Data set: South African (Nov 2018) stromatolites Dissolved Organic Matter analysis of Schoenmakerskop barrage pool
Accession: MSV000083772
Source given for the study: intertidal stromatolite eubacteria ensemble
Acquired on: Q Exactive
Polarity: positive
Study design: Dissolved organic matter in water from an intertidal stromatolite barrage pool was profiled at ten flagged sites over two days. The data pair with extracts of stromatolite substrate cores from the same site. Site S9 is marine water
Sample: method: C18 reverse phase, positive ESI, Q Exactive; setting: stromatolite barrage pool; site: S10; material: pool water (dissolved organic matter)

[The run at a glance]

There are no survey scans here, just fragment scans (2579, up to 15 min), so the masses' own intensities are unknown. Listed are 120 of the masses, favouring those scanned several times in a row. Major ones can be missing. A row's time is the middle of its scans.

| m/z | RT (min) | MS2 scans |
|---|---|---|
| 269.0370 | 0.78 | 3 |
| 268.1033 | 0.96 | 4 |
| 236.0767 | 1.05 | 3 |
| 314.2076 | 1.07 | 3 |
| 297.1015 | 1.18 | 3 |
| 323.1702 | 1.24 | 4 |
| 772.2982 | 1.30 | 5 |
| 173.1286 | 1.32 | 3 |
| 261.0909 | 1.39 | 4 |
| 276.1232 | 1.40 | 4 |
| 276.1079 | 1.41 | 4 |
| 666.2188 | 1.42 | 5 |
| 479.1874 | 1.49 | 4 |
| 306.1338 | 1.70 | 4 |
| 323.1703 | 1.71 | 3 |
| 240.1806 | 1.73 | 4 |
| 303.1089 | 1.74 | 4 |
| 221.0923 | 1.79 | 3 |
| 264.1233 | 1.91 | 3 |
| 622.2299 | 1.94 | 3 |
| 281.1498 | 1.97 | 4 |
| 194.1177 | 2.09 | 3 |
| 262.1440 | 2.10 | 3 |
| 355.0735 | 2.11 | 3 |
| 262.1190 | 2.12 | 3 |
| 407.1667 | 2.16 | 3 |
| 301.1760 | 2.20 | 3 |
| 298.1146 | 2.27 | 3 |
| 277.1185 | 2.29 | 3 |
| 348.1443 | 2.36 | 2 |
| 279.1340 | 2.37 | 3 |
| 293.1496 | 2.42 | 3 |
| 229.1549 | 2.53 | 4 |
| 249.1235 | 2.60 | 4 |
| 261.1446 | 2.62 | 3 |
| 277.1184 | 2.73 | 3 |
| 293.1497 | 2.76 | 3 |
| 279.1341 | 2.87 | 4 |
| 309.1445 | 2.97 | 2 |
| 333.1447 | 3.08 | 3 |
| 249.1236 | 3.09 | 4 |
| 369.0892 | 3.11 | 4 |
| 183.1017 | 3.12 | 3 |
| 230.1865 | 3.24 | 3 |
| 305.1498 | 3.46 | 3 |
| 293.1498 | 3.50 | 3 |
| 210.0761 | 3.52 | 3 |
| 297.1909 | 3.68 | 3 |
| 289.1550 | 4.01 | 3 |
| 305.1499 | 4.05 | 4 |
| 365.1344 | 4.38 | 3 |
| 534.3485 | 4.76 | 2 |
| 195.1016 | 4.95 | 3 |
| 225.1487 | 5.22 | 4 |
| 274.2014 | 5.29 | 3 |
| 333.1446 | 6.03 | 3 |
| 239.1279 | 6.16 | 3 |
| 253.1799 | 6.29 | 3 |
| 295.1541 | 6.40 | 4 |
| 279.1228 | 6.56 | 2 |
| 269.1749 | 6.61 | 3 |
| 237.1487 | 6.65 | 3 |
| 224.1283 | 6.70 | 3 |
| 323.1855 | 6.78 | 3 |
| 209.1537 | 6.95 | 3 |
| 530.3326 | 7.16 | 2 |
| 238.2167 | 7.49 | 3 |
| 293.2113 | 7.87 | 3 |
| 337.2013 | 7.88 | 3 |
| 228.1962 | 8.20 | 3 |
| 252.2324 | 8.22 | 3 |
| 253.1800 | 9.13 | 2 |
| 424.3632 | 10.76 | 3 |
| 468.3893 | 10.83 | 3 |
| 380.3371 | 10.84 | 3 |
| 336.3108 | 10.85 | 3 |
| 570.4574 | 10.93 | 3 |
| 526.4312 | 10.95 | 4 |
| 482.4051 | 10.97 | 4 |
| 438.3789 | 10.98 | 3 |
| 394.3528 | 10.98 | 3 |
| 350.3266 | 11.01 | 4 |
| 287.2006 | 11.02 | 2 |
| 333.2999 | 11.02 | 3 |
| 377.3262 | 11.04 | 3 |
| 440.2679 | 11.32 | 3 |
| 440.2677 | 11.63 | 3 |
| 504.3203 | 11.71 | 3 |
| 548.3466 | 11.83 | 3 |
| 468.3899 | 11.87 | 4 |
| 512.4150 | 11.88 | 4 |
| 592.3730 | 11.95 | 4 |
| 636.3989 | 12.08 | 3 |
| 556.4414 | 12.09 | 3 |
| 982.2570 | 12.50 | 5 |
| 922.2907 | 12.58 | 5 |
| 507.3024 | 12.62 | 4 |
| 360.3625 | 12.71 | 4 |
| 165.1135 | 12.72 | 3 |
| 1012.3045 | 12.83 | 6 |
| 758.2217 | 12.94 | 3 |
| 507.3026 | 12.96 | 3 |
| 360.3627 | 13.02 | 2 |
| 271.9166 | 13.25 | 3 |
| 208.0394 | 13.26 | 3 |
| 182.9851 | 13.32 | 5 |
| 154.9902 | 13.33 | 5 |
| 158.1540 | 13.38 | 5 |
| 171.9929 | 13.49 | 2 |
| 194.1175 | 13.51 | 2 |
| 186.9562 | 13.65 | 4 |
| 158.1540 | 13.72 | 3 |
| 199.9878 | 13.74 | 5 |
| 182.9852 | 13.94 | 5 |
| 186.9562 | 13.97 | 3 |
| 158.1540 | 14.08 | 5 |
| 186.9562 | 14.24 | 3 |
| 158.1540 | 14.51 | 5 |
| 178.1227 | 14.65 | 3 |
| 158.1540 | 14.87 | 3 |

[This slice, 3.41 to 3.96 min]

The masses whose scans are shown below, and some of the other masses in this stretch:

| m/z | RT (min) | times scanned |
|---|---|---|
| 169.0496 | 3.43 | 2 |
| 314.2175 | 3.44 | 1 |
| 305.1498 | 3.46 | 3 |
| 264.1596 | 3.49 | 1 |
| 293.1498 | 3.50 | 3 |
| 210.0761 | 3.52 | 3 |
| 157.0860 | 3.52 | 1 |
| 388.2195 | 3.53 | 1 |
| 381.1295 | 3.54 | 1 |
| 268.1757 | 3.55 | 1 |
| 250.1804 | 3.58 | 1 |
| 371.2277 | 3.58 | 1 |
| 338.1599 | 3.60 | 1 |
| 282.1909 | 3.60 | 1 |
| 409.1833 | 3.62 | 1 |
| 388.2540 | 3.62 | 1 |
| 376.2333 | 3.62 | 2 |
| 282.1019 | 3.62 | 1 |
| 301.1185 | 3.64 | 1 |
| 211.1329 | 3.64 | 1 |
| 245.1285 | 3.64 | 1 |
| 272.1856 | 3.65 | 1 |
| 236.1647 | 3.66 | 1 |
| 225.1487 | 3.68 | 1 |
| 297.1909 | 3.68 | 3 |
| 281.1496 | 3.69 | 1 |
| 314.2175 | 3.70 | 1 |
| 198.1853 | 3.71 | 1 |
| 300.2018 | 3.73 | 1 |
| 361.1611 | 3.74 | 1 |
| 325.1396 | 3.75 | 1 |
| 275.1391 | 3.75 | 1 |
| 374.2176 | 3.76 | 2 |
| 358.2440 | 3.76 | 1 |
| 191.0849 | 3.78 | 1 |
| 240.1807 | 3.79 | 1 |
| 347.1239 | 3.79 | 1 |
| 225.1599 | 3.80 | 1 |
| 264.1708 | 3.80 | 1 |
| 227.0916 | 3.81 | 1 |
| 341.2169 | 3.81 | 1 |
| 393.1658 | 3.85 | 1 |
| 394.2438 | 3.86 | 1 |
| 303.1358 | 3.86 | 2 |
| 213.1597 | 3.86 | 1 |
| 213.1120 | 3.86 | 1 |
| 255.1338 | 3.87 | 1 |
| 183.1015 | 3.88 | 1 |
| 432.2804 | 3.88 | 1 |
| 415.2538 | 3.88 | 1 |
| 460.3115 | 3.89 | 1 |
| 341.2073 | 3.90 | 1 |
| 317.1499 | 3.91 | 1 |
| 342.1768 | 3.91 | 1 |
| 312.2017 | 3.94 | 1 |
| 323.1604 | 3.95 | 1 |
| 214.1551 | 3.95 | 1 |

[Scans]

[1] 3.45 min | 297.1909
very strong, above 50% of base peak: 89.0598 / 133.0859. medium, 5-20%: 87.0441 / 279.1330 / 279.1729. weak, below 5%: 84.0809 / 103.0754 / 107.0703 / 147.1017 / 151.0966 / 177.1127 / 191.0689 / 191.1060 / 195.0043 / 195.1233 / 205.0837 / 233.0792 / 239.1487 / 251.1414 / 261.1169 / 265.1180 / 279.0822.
Tentative formulas, best first: C13H29O7+ 0.65. The first would be C13H28O7 as [M+H]+. Under C13H29O7+: assigned ions: 195.1233 C8H19O5+, 177.1127 C8H17O4+, 133.0859 C6H13O3+, 103.0754 C5H11O2+, 89.0598 C4H9O2+, 87.0441 C4H7O2+. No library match.

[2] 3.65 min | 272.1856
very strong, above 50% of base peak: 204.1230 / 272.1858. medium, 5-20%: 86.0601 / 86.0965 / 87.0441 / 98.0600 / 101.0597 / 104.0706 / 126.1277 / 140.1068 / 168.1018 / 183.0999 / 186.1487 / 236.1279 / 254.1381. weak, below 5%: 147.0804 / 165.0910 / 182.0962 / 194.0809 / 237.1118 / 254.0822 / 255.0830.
Tentative composition C14H26NO4+. (p = 0.80).
Peak formulas, by exact mass: 86.0601 = C4H8NO+ loss of C10H18O3; 86.0965 = C5H12N+ loss of C9H14O4; 87.0441 = C4H7O2+ loss of C10H19NO2; 98.0600 = C5H8NO+ loss of C9H18O3; 101.0597 = C5H9O2+ loss of C9H17NO2; 104.0706 = C4H10NO2+ loss of C10H16O2; 126.1277 = C8H16N+ loss of C6H10O4; 140.1068 = C8H14NO+ loss of C6H12O3; 168.1018 = C9H14NO2+ loss of C5H12O2; 186.1487 = C10H20NO2+ loss of C4H6O2; 204.1230 = C9H18NO4+ loss of C5H8; 272.1858 = C14H26NO4+ precursor

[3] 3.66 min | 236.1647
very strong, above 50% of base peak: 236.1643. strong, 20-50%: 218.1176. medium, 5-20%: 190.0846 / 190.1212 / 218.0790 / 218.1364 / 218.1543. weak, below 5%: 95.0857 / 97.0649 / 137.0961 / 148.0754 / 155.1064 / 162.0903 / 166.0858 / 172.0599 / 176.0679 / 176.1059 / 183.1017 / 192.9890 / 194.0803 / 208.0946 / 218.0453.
Tentative composition C14H22NO2+.

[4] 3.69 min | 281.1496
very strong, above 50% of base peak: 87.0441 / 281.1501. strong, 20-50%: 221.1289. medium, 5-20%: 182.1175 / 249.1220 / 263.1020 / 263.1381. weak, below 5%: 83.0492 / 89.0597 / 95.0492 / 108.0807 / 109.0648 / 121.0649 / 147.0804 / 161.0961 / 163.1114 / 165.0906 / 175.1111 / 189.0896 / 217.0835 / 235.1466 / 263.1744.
Tentative composition C14H21N2O4+. This scan alone may not settle the call. (p = 0.90).
Peak formulas, by exact mass: 87.0441 = C4H7O2+ loss of C10H14N2O2; 95.0492 = C6H7O+ loss of C8H14N2O3; 108.0807 = C7H10N+ loss of C7H11NO4; 161.0961 = C11H13O+ loss of C3H8N2O3; 163.1114 = C11H15O+ loss of C3H6N2O3; 182.1175 = C10H16NO2+ loss of C4H5NO2; 221.1289 = C12H17N2O2+ loss of C2H4O2; 263.1381 = C14H19N2O3+ loss of H2O; 281.1501 = C14H21N2O4+ precursor

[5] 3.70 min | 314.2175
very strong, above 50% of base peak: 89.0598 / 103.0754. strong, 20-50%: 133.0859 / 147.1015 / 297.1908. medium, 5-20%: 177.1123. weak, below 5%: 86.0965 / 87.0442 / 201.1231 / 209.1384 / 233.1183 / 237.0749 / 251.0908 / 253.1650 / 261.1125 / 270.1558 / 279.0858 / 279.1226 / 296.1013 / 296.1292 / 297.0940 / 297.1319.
Likely hexaethylene glycol monomethyl ether, COCCOCCOCCOCCOCCOCCO (C13H28O7, [M+NH4]+). (p = 0.79).
Peak formulas, by exact mass: 89.0598 = C4H9O2+; 103.0754 = C5H11O2+ from *CCOCCOC; 133.0859 = C6H13O3+; 147.1015 = C7H15O3+ from *CCOCCOCCOC; 297.1908 = C13H29O7+ loss of NH3
Ranked candidates for C13H28O7 [M+NH4]+: hexaethylene glycol monomethyl ether, COCCOCCOCCOCCOCCOCCO (0.79); other (0.21)

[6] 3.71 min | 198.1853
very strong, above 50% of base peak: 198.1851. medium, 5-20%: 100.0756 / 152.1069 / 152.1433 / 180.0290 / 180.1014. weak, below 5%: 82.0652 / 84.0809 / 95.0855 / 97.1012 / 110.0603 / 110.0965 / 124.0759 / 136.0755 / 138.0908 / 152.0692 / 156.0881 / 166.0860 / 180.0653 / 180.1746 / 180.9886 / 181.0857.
Tentative composition C12H24NO+. The call may need more than this one scan.

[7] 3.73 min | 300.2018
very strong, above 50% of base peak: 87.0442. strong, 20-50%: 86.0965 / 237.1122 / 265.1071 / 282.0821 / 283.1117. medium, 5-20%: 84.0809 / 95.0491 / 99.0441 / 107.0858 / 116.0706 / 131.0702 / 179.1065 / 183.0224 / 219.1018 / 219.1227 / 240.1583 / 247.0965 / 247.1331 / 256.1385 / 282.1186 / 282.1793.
Fragments with one fitting formula: 99.0441 C5H7O2+, 95.0491 C6H7O+, 87.0442 C4H7O2+, 86.0965 C5H12N+, 84.0809 C5H10N+. Formula: undetermined. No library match.

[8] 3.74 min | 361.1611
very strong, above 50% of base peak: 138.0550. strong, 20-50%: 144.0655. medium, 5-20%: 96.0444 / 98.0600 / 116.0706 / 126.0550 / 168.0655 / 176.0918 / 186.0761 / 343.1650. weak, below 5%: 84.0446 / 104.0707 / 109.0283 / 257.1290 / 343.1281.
Tentative composition C15H25N2O8+. (p = 0.62).
Peak formulas, by exact mass: 96.0444 = C5H6NO+; 98.0600 = C5H8NO+; 116.0706 = C5H10NO2+; 126.0550 = C6H8NO2+; 138.0550 = C7H8NO2+; 144.0655 = C6H10NO3+; 168.0655 = C8H10NO3+ loss of C7H15NO5; 176.0918 = C7H14NO4+ loss of C8H11NO4; 186.0761 = C8H12NO4+ loss of C7H13NO4
Ranked candidates: COC(=O)C(C)NC(=O)C(C)OC1C(O)C2COC(O2)C1NC(C)=O as [M+H]+ (in silico) (0.09); COC(=O)C(C)NC(=O)C(C)OC1C(O)C(CO)OC(O)C1NC(C)=O as [M+H-H2O]+ (in silico) (0.04); other (0.87)

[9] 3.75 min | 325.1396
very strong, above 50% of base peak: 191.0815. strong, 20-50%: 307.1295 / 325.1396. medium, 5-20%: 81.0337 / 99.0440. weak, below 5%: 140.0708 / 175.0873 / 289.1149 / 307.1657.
Likely Quinoxalinedione + 2Methyl +, Cc1cc2[nH]c(=O)c(=O)n(CC(O)C(O)C(O)CO)c2cc1C (C15H20N2O6, [M+H]+). (p = 0.82).
Peak formulas, by exact mass: 81.0337 = C5H5O+; 99.0440 = C5H7O2+; 191.0815 = C10H11N2O2+ from *n1c(=O)c(=O)[nH]c2cc(C)c(C)cc21; 307.1295 = C15H19N2O5+ loss of H2O; 325.1396 = C15H21N2O6+ precursor
Ranked candidates for C15H20N2O6 [M+H]+: Quinoxalinedione + 2Methyl +, Cc1cc2[nH]c(=O)c(=O)n(CC(O)C(O)C(O)CO)c2cc1C (0.82); other (0.18)

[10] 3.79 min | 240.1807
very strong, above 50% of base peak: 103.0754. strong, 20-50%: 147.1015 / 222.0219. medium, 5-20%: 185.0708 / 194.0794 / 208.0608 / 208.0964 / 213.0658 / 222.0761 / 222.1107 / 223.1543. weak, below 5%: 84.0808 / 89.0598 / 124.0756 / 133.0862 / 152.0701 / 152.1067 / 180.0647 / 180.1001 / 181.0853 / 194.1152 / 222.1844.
Likely Tetraglyme, COCCOCCOCCOCCOC (C10H22O5, [M+NH4]+). (p = 0.79).
Peak formulas, by exact mass: 103.0754 = C5H11O2+ from *CCOCCOC; 147.1015 = C7H15O3+ from *CCOCCOCCOC; 223.1543 = C10H23O5+ loss of NH3
Ranked candidates for C10H22O5 [M+NH4]+: Tetraglyme, COCCOCCOCCOCCOC (0.79); other (0.21)

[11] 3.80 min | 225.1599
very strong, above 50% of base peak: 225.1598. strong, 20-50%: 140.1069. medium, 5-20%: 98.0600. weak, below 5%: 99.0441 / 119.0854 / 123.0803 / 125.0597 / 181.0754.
Likely formula C12H20N2O2 ([M+H]+, ion C12H21N2O2+). (p = 0.82).
Peak formulas, by exact mass: 98.0600 = C5H8NO+ loss of C7H13NO; 140.1069 = C8H14NO+ loss of C4H7NO; 225.1598 = C12H21N2O2+ precursor
Ranked candidates for C12H20N2O2 [M+H]+: 1-[4-(2-oxopyrrolidin-1-yl)butyl]pyrrolidin-2-one, O=C1CCCN1CCCCN1CCCC1=O (0.11); N-[4-[[(E)-but-2-enoyl]amino]butyl]but-2-enamide, CC=CC(=O)NCCCCNC(=O)C=CC (0.06); other (0.83)

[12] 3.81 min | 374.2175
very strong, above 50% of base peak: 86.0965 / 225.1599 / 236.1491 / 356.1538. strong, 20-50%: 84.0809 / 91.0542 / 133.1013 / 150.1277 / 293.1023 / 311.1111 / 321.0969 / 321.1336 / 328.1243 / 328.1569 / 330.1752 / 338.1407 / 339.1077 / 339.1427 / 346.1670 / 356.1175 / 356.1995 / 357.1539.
Tentative composition C18H32NO7+. This scan alone may not settle the call.

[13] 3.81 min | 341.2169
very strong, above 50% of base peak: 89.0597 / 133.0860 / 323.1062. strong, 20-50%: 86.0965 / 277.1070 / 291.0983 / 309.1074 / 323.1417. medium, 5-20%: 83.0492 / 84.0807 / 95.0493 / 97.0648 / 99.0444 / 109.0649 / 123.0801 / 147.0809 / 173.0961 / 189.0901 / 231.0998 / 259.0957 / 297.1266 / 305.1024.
Fragments with one fitting formula: 133.0860 C6H13O3+, 123.0801 C8H11O+, 109.0649 C7H9O+, 99.0444 C5H7O2+, 97.0648 C6H9O+, 95.0493 C6H7O+, 89.0597 C4H9O2+, 86.0965 C5H12N+, 84.0807 C5H10N+, 83.0492 C5H7O+. Formula: undetermined. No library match.

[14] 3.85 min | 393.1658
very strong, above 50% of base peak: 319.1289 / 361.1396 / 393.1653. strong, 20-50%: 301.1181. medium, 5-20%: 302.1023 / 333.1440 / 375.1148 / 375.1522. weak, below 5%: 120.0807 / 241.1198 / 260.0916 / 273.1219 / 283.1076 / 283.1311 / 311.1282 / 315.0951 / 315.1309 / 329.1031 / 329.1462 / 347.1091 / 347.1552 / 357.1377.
Tentative composition C19H25N2O7+. (p = 0.79).
Peak formulas, by exact mass: 260.0916 = C14H14NO4+ loss of C5H11NO3; 283.1076 = C16H15N2O3+; 301.1181 = C16H17N2O4+ loss of C3H8O3; 302.1023 = C16H16NO5+ loss of C3H9NO2; 319.1289 = C16H19N2O5+ loss of C3H6O2; 333.1440 = C17H21N2O5+ loss of C2H4O2; 361.1396 = C18H21N2O6+ loss of CH4O; 393.1653 = C19H25N2O7+ precursor

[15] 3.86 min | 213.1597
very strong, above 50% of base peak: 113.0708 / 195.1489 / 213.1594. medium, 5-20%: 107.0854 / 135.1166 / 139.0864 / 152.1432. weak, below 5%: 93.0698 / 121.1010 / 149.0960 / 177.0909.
Composition C11H21N2O2+; not identified further. (p = 1.00).
Peak formulas, by exact mass: 93.0698 = C7H9+ loss of C4H12N2O2; 107.0854 = C8H11+ loss of C3H10N2O2; 113.0708 = C5H9N2O+ loss of C6H12O; 135.1166 = C10H15+ loss of CH6N2O2; 139.0864 = C7H11N2O+ loss of C4H10O; 149.0960 = C10H13O+; 152.1432 = C10H18N+ loss of CH3NO2; 195.1489 = C11H19N2O+ loss of H2O; 213.1594 = C11H21N2O2+ precursor

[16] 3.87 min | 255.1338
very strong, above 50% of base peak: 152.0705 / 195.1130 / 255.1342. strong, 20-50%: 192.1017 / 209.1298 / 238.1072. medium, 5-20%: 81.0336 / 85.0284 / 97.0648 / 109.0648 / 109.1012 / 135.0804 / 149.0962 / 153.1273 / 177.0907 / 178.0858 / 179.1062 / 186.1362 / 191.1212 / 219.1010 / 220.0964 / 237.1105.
Composition C12H19N2O4+; not identified further. (p = 0.99).
Peak formulas, by exact mass: 81.0336 = C5H5O+ loss of C7H14N2O3; 85.0284 = C4H5O2+ loss of C8H14N2O2; 97.0648 = C6H9O+ loss of C6H10N2O3; 109.0648 = C7H9O+ loss of C5H10N2O3; 109.1012 = C8H13+ loss of C4H6N2O4; 135.0804 = C9H11O+ loss of C3H8N2O3; 149.0962 = C10H13O+ loss of C2H6N2O3; 152.0705 = C8H10NO2+ loss of C4H9NO2; 153.1273 = C10H17O+ loss of C2H2N2O3; 177.0907 = C11H13O2+ loss of CH6N2O2; 178.0858 = C10H12NO2+ loss of C2H7NO2; 179.1062 = C11H15O2+ loss of CH4N2O2; 192.1017 = C11H14NO2+ loss of CH5NO2; 195.1130 = C10H15N2O2+ loss of C2H4O2; 220.0964 = C12H14NO3+ loss of H2O + NH3; 238.1072 = C12H16NO4+ loss of NH3; 255.1342 = C12H19N2O4+ precursor
Ranked candidates for C12H18N2O4 [M+H]+: NCCCNC(Cc1ccc(O)c(O)c1)C(=O)O (in silico) (0.12); other (0.88)

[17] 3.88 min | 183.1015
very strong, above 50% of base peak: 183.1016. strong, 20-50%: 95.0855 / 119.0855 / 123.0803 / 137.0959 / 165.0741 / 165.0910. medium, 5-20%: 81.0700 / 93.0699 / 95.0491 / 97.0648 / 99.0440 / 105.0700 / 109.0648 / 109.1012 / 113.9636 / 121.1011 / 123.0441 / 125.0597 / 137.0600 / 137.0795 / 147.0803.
Composition C10H15O3+; not identified further. (p = 1.00).
Peak formulas, by exact mass: 81.0700 = C6H9+ loss of C4H6O3; 93.0699 = C7H9+ loss of C3H6O3; 95.0491 = C6H7O+ loss of C4H8O2; 95.0855 = C7H11+ loss of C3H4O3; 97.0648 = C6H9O+ loss of C4H6O2; 99.0440 = C5H7O2+ loss of C5H8O; 105.0700 = C8H9+ loss of C2H6O3; 109.0648 = C7H9O+ loss of C3H6O2; 109.1012 = C8H13+ loss of C2H2O3; 119.0855 = C9H11+ loss of CH2O2 + H2O; 123.0441 = C7H7O2+ loss of C3H8O; 123.0803 = C8H11O+ loss of C2H4O2; 125.0597 = C7H9O2+ loss of C3H6O; 137.0600 = C8H9O2+ loss of C2H6O; 137.0959 = C9H13O+ loss of CH2O2; 147.0803 = C10H11O+ loss of 2 H2O; 165.0910 = C10H13O2+ loss of H2O; 183.1016 = C10H15O3+ precursor

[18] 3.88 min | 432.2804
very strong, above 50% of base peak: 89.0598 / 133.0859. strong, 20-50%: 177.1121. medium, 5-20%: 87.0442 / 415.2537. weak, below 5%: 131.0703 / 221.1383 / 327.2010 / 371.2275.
Likely Nonaethylene glycol, OCCOCCOCCOCCOCCOCCOCCOCCOCCO (C18H38O10, [M+NH4]+). (p = 0.88).
Peak formulas, by exact mass: 87.0442 = C4H7O2+; 89.0598 = C4H9O2+ from *CCOCCO; 133.0859 = C6H13O3+ from *CCOCCOCCO; 177.1121 = C8H17O4+ from *CCOCCOCCOCCO; 415.2537 = C18H39O10+ loss of NH3
Ranked candidates for C18H38O10 [M+NH4]+: Nonaethylene glycol, OCCOCCOCCOCCOCCOCCOCCOCCOCCO (0.88); other (0.12)

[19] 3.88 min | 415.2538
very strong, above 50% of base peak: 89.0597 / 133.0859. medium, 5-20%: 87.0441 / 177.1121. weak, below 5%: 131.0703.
Comes out with scan 18, and together they fit one molecule, C18H38O10, as [M+NH4]+ there and [M+H]+ here. [M+H]+ of C18H38O10. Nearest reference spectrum Nonaethylene glycol, OCCOCCOCCOCCOCCOCCOCCOCCOCCO; the fit is partial, so an isomer is as likely.
Peak formulas, by exact mass: 87.0441 = C4H7O2+; 89.0597 = C4H9O2+; 131.0703 = C6H11O3+; 133.0859 = C6H13O3+; 177.1121 = C8H17O4+

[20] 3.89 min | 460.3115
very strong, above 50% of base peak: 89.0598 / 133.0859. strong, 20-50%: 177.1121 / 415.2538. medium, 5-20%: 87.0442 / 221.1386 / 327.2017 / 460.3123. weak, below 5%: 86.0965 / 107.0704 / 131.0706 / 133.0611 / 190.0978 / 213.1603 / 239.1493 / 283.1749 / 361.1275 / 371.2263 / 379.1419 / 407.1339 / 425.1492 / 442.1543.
[M+NH4]+ of C20H42O10; best candidate, uncertain: PEG-10EO, CCOCCOCCOCCOCCOCCOCCOCCOCCOCCO. (p = 0.53).
Peak formulas, by exact mass: 87.0442 = C4H7O2+; 89.0598 = C4H9O2+; 133.0859 = C6H13O3+; 177.1121 = C8H17O4+; 221.1386 = C10H21O5+; 327.2017 = C14H31O8+ loss of C6H15NO2; 371.2263 = C16H35O9+ loss of C4H11NO; 415.2538 = C18H39O10+ loss of C2H7N; 460.3123 = C20H46NO10+ precursor
Ranked candidates for C20H42O10 [M+NH4]+: PEG-10EO, CCOCCOCCOCCOCCOCCOCCOCCOCCOCCO (0.53); other (0.47)

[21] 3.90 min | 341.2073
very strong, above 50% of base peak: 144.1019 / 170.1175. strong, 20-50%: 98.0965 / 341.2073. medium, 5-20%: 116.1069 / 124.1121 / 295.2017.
[M+H]+ of C17H28N2O5: Perindoprilat, CCCC(NC(C)C(=O)N1C(C(=O)O)CC2CCCCC21)C(=O)O, or an isomer much like it. (p = 0.98). Likely class: Carboxylic acids and derivatives.
Peak formulas, by exact mass: 98.0965 = C6H12N+; 116.1069 = C6H14NO+; 124.1121 = C8H14N+; 144.1019 = C7H14NO2+ loss of C10H15NO3; 170.1175 = C9H16NO2+ loss of C8H13NO3; 295.2017 = C16H27N2O3+ loss of CH2O2; 341.2073 = C17H29N2O5+ precursor

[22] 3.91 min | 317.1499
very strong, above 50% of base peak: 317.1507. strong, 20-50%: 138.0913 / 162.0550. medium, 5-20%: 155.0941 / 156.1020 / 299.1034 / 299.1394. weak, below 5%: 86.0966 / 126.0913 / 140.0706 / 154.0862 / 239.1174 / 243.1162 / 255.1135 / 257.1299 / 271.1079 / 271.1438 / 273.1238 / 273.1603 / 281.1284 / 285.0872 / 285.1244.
Composition C17H21N2O4+; not identified further. (p = 1.00).
Peak formulas, by exact mass: 86.0966 = C5H12N+; 138.0913 = C8H12NO+ loss of C9H9NO3; 140.0706 = C7H10NO2+ loss of C10H11NO2; 154.0862 = C8H12NO2+ loss of C9H9NO2; 156.1020 = C8H14NO2+ loss of C9H7NO2; 162.0550 = C9H8NO2+ loss of C8H13NO2; 239.1174 = C15H15N2O+ loss of C2H6O3; 271.1079 = C15H15N2O3+ loss of C2H6O; 271.1438 = C16H19N2O2+ loss of CH2O2; 273.1238 = C15H17N2O3+ loss of C2H4O; 273.1603 = C16H21N2O2+ loss of CO2; 281.1284 = C17H17N2O2+ loss of 2 H2O; 299.1394 = C17H19N2O3+ loss of H2O; 317.1507 = C17H21N2O4+ precursor

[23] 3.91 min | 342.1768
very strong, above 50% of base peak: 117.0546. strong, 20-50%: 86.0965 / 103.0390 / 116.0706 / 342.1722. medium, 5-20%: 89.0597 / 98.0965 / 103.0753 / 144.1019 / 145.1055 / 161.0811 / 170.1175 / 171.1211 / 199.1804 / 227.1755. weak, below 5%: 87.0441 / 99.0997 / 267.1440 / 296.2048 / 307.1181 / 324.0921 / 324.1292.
Fragments with one fitting formula: 161.0811 C7H13O4+, 144.1019 C7H14NO2+, 117.0546 C5H9O3+, 116.0706 C5H10NO2+, 103.0753 C5H11O2+, 103.0390 C4H7O3+, 98.0965 C6H12N+, 89.0597 C4H9O2+, 86.0965 C5H12N+. Formula: undetermined. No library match.

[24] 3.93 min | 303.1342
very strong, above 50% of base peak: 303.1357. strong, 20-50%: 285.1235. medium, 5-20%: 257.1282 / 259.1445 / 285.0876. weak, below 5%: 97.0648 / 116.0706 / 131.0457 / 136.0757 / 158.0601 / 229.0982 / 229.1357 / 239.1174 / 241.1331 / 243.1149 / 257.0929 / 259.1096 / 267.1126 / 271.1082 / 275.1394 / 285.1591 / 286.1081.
Neutral losses: H2O to 285.1235, CH4O to 271.1082, CO2 to 259.1445, CH2O2 to 257.1282. Fragments with one fitting formula: 136.0757 C8H10NO+, 116.0706 C5H10NO2+. Formula: undetermined. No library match.

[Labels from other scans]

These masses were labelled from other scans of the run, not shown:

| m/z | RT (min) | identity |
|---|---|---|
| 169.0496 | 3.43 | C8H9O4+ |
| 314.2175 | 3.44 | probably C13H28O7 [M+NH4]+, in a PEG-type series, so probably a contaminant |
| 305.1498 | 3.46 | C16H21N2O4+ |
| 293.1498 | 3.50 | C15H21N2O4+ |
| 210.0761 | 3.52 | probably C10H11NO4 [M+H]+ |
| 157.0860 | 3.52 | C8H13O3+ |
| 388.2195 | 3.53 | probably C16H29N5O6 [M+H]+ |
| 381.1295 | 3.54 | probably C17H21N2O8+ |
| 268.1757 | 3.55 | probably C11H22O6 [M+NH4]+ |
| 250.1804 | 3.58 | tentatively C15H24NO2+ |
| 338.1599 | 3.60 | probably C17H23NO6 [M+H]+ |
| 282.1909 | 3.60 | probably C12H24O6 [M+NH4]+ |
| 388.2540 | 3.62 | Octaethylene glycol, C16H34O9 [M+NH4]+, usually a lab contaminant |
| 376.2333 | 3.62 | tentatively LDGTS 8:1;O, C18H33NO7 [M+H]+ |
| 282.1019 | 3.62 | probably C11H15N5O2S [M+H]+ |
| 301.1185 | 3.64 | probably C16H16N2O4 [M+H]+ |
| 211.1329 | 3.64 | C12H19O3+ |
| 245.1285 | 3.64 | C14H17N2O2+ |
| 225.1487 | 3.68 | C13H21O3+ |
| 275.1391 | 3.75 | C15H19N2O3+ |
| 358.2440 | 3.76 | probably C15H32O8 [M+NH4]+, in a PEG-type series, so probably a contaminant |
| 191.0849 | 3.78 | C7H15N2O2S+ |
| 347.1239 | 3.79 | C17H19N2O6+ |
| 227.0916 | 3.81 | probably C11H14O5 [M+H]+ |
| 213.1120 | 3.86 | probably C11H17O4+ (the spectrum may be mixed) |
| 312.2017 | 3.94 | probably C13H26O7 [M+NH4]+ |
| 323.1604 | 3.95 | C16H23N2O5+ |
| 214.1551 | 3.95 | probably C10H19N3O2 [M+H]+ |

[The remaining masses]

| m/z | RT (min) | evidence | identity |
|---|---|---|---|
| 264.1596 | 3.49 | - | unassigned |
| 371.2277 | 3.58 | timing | probably [M+H]+ of the molecule that gives 388.2540 (Octaethylene glycol), usually a lab contaminant |
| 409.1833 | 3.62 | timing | probably [M+K]+ of the molecule that gives 388.2540 (Octaethylene glycol), usually a lab contaminant |
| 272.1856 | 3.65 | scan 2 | tentatively C14H26NO4+ |
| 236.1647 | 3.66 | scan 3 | tentatively C14H22NO2+ |
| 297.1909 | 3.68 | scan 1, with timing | probably [M+H]+ of the molecule that gives 314.2175 (likely hexaethylene glycol monomethyl ether), usually a lab contaminant |
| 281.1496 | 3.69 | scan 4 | tentatively C14H21N2O4+ |
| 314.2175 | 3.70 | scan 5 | likely hexaethylene glycol monomethyl ether, C13H28O7 [M+NH4]+, usually a lab contaminant |
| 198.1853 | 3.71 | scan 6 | tentatively C12H24NO+ |
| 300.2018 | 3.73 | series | likely a PEG-type polymer or detergent, one of a series 44.026 Da apart in neutral mass |
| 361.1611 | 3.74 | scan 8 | tentatively C15H25N2O8+ |
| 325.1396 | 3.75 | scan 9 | likely Quinoxalinedione + 2Methyl +, C15H20N2O6 [M+H]+ |
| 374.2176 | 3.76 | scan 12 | tentatively C18H32NO7+ |
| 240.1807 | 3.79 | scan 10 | likely Tetraglyme, C10H22O5 [M+NH4]+, usually a lab contaminant |
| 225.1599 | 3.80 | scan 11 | probably C12H20N2O2 [M+H]+ |
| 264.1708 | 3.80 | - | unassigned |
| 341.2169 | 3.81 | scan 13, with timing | probably [M+H]+ of the molecule that gives 358.2440 (C15H32O8), in a PEG-type series, so probably a contaminant |
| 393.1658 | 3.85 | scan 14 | tentatively C19H25N2O7+ |
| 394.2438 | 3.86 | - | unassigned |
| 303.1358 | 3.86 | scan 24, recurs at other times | unassigned (perhaps background, or a peak's tail) |
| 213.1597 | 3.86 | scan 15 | C11H21N2O2+ |
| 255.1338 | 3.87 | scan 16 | C12H19N2O4+ |
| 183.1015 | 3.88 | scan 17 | C10H15O3+ |
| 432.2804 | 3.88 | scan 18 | likely Nonaethylene glycol, C18H38O10 [M+NH4]+, usually a lab contaminant |
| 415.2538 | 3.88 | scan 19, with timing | probably [M+H]+ of the molecule that gives 432.2804 (likely Nonaethylene glycol), usually a lab contaminant |
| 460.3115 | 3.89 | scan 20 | tentatively PEG-10EO, C20H42O10 [M+NH4]+, usually a lab contaminant |
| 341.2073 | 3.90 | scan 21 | Perindoprilat or an isomer, C17H28N2O5 [M+H]+ |
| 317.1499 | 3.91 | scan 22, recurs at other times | C17H21N2O4+ (perhaps background, or a peak's tail) |
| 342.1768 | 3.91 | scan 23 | unassigned |

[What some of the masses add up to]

- At 3.62 min, 3 masses probably come from one molecule, Octaethylene glycol (C16H34O9), usually a lab contaminant: 388.2540 [M+NH4]+, 371.2277 [M+H]+ and 409.1833 [M+K]+.
- At 3.70 min, 2 masses probably come from one molecule, likely hexaethylene glycol monomethyl ether (C13H28O7), usually a lab contaminant: 314.2175 [M+NH4]+ and 297.1909 [M+H]+.
- At 3.76 min, 2 masses probably come from one molecule, C15H32O8, in a PEG-type series, so probably a contaminant: 358.2440 [M+NH4]+ and 341.2169 [M+H]+.
- At 3.88 min, 2 masses probably come from one molecule, likely Nonaethylene glycol (C18H38O10), usually a lab contaminant: 432.2804 [M+NH4]+ and 415.2538 [M+H]+.